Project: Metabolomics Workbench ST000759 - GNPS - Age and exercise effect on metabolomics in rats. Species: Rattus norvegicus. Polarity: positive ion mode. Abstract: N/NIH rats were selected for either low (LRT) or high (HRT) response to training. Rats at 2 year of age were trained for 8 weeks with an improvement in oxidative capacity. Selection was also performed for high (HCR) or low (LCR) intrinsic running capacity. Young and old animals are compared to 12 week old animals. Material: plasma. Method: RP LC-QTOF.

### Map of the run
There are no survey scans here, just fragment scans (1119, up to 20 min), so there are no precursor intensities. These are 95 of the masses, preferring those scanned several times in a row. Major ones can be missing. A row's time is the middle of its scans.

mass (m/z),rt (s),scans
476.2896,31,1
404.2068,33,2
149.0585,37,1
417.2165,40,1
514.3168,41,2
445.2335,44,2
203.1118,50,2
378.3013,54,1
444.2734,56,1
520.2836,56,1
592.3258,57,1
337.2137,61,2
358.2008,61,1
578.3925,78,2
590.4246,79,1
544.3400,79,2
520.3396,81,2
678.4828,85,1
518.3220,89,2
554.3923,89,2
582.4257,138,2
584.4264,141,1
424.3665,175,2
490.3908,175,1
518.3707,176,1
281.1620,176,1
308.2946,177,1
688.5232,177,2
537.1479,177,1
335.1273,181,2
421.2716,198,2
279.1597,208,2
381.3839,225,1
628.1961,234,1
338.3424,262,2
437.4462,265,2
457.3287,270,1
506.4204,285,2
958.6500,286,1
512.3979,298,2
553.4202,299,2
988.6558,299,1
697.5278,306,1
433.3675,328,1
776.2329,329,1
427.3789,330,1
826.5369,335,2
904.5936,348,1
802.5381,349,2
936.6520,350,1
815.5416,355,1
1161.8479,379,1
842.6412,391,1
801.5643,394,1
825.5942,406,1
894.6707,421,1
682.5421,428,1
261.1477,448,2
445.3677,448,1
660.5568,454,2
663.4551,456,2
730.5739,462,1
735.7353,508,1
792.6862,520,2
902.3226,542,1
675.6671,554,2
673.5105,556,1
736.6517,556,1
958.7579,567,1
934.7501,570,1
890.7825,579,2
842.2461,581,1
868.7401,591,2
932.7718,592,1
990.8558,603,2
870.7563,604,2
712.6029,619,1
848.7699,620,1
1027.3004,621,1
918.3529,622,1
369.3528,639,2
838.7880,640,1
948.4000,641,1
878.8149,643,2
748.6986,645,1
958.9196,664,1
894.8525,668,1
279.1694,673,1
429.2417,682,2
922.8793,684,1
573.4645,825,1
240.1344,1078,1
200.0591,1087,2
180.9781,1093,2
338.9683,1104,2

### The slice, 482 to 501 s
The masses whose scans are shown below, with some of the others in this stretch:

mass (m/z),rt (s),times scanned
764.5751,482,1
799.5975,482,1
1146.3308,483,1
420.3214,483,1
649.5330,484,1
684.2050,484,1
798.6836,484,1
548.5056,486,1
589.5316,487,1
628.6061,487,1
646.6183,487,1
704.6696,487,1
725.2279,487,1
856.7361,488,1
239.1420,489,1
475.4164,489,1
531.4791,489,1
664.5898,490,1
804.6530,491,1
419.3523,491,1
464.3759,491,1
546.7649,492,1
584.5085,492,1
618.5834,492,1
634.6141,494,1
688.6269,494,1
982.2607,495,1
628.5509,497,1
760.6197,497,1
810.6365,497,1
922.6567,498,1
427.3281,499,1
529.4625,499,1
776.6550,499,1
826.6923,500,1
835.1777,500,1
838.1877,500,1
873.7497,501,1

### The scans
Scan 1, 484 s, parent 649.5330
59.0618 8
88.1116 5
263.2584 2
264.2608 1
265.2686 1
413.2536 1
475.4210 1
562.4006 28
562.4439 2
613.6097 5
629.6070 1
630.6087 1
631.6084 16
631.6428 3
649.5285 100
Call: Ion formula probably C42H74KO2+. This ion alone may not settle the call.

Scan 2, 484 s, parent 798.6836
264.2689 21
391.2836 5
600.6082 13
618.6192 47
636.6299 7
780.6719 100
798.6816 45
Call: Ion C47H92NO8+, likely [M+H]+ of C47H91NO8; structure open. Likely class: Sphingolipids.
Assigned peaks: 264.2689 = C18H34N+; 391.2836 = C24H39O4+; 600.6082 = C41H78NO+ (C6H14O7 lost); 618.6192 = C41H80NO2+ (C6H12O6 lost); 636.6299 = C41H82NO3+ (C6H10O5 lost); 780.6719 = C47H90NO7+ (H2O lost); 798.6816 = C47H92NO8+ precursor

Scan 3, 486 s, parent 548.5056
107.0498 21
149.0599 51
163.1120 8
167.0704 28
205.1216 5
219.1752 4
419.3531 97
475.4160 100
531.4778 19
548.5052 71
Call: The ion is C35H66NO3+.
Assigned peaks: 107.0498 = C7H7O+; 149.0599 = C9H9O2+; 163.1120 = C11H15O+; 167.0704 = C9H11O3+; 205.1216 = C13H17O2+; 419.3531 = C27H47O3+ (C8H19N lost); 475.4160 = C31H55O3+ (C4H11N lost); 531.4778 = C35H63O3+ (NH3 lost); 548.5052 = C35H66NO3+ precursor

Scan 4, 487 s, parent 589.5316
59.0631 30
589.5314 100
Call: The ion is C37H69N2O3+. This ion alone may not settle the call.

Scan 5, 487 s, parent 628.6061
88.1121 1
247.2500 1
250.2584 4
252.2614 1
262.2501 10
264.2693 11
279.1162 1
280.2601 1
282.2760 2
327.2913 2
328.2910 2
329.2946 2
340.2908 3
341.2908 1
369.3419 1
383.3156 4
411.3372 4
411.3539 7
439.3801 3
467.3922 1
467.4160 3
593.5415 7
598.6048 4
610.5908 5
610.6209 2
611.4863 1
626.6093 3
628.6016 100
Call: Ion formula probably C42H78NO2+. This ion alone may not settle the call.

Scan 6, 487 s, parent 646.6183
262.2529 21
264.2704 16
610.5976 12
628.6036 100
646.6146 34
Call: Ion C42H80NO3+, likely [M+H]+ of C42H79NO3; structure open. Likely class: Sphingolipids.
Assigned peaks: 262.2529 = C18H32N+; 264.2704 = C18H34N+; 628.6036 = C42H78NO2+ (H2O lost); 646.6146 = C42H80NO3+ precursor

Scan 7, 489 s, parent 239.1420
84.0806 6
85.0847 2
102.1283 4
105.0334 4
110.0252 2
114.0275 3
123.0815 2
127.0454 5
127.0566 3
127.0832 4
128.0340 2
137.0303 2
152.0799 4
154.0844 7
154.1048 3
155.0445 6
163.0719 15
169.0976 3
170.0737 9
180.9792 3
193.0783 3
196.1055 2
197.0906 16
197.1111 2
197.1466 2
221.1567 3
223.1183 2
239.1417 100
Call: Low-mass fragments fit 123.0815 C8H11O+, 102.1283 C6H16N+.

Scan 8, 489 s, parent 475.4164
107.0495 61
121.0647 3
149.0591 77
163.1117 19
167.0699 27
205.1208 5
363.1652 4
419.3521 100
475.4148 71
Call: Tentatively octadecyl 3-(3-tert-butyl-4-hydroxyphenyl)propanoate, CCCCCCCCCCCCCCCCCCOC(=O)CCc1ccc(O)c(C(C)(C)C)c1 or a related isomer (C31H54O3, [M+H]+). Likely class: Fatty Acyls.
Assigned peaks: 107.0495 = C7H7O+; 149.0591 = C9H9O2+; 163.1117 = C11H15O+; 167.0699 = C9H11O3+; 419.3521 = C27H47O3+ (C4H8 lost); 475.4148 = C31H55O3+ precursor

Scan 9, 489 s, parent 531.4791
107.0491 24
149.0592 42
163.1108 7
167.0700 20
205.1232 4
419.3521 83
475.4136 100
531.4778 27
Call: Likely Irganox 1076, CCCCCCCCCCCCCCCCCCOC(=O)CCc1cc(C(C)(C)C)c(O)c(C(C)(C)C)c1 or a close isomer (C35H62O3, [M+H]+). Likely class: Fatty Acyls.
Assigned peaks: 107.0491 = C7H7O+; 149.0592 = C9H9O2+; 167.0700 = C9H11O3+; 205.1232 = C13H17O2+; 419.3521 = C27H47O3+ (C8H16 lost); 475.4136 = C31H55O3+ (C4H8 lost); 531.4778 = C35H63O3+ precursor

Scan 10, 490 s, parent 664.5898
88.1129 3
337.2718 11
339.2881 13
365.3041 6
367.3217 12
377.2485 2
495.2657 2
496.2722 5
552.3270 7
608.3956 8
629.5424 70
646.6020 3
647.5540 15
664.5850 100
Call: The ion is C41H78NO5+.

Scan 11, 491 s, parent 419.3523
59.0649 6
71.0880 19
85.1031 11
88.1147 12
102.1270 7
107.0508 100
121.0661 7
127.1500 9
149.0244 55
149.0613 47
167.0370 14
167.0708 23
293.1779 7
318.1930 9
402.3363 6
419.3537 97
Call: Ion formula probably C27H47O3+. May be an in-source fragment.

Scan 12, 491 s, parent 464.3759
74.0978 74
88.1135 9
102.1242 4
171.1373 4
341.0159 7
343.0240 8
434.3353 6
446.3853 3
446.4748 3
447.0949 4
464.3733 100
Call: Ion formula probably C28H50NO4+. A better scan would help confirm this.

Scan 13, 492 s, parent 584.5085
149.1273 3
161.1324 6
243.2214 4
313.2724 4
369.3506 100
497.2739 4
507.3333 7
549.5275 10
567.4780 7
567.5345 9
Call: Low-mass fragments fit 161.1324 C12H17+. Tentative formulas, best first: C38H66NO3+ 0.22.

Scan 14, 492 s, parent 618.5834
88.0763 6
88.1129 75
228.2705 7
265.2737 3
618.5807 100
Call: A weak lead: Cer 38:0;O2, C38H77NO3, [M+Na]+. This ion alone may not settle the call.
Assigned peaks: 88.0763 = C4H10NO+; 88.1129 = C5H14N+; 228.2705 = C15H34N+; 618.5807 = C38H77NNaO3+ precursor

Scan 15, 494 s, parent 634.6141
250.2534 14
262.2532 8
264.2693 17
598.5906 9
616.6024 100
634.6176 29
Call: Ion C41H80NO3+, likely [M+H]+ of C41H79NO3; structure open.
Assigned peaks: 250.2534 = C17H32N+; 262.2532 = C18H32N+; 264.2693 = C18H34N+; 598.5906 = C41H76NO+ (2 H2O lost); 616.6024 = C41H78NO2+ (H2O lost); 634.6176 = C41H80NO3+ precursor

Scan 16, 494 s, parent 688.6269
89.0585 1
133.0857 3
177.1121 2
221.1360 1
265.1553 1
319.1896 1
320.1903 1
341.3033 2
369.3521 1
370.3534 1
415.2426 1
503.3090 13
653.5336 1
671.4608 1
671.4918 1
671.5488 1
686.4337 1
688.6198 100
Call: Ion formula probably C42H83NNaO4+. This ion alone may not settle the call.

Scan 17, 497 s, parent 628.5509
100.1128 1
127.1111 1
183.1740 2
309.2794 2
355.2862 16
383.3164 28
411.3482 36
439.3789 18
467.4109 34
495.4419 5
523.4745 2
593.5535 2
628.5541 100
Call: triacylglycerol; TG 34:0; C37H70O6; [M+NH4]+.
Assigned peaks: 183.1740 = C12H23O+; 309.2794 = C20H37O2+; 355.2862 = C21H39O4+; 383.3164 = C23H43O4+; 411.3482 = C25H47O4+; 439.3789 = C27H51O4+ (C10H23NO2 lost); 467.4109 = C29H55O4+ (C8H19NO2 lost); 495.4419 = C31H59O4+ (C6H15NO2 lost); 523.4745 = C33H63O4+ (C4H11NO2 lost); 628.5541 = C37H74NO6+ precursor

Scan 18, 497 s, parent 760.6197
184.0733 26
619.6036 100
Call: The ion is C43H87NO7P+. Likely class: Glycerophospholipids.
Assigned peaks: 184.0733 = C5H15NO4P+; 619.6036 = C41H79O3+ (C2H8NO4P lost)

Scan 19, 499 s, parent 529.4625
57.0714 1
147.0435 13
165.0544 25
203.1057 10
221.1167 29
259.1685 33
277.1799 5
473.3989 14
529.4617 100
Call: Tentatively CCCCCCCCCCCCCCCCCCOC(=O)C=Cc1cc(C(C)(C)C)c(O)c(C(C)(C)C)c1 or a related isomer (C35H60O3, [M+H]+). Likely class: Fatty Acyls.
Assigned peaks: 147.0435 = C9H7O2+; 165.0544 = C9H9O3+; 203.1057 = C13H15O2+; 221.1167 = C13H17O3+; 259.1685 = C17H23O2+; 277.1799 = C17H25O3+; 473.3989 = C31H53O3+ (C4H8 lost); 529.4617 = C35H61O3+ precursor

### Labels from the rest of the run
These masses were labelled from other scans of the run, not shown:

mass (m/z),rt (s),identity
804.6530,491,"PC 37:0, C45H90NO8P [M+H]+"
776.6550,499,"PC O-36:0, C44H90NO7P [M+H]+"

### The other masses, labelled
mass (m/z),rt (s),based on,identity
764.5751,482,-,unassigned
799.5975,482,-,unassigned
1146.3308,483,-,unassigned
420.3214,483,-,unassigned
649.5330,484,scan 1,tentatively C42H74KO2+
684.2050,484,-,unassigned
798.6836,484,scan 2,probably C47H91NO8 [M+H]+
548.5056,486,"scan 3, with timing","probably [M+NH4]+ of the molecule that gives 531.4791 (likely Irganox 1076 or an isomer), usually a lab contaminant"
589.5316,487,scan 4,probably C37H69N2O3+
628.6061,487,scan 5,tentatively C42H78NO2+
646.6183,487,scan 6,probably C42H79NO3 [M+H]+
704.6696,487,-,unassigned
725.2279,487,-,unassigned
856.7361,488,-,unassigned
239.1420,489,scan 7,unassigned
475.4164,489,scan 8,"tentatively octadecyl 3-(3-tert-butyl-4-hydroxyphenyl)propanoate or an isomer, C31H54O3 [M+H]+, usually a lab contaminant"
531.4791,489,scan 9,"likely Irganox 1076 or an isomer, C35H62O3 [M+H]+, usually a lab contaminant"
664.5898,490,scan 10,probably C41H78NO5+
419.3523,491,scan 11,tentatively C27H47O3+
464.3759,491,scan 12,tentatively C28H50NO4+
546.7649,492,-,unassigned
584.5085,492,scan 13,unassigned
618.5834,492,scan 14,"tentatively Cer 38:0;O2, C38H77NO3 [M+Na]+"
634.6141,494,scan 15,probably C41H79NO3 [M+H]+
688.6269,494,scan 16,tentatively C42H83NNaO4+
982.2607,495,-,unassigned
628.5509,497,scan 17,"TG 34:0, C37H70O6 [M+NH4]+"
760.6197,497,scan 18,C43H87NO7P+
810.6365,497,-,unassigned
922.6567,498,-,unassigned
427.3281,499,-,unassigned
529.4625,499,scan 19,"tentatively CCCCCCCCCCCCCCCCCCOC(=O)C=Cc1cc(C(C)(C)C)c(O)c(C(C)(C)C)c1 or an isomer, C35H60O3 [M+H]+, usually a lab contaminant"
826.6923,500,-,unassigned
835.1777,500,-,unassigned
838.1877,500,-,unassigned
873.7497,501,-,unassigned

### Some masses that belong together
- At 489 s, 2 masses probably come from one molecule, likely Irganox 1076 or an isomer (C35H62O3), usually a lab contaminant: 531.4791 [M+H]+ and 548.5056 [M+NH4]+.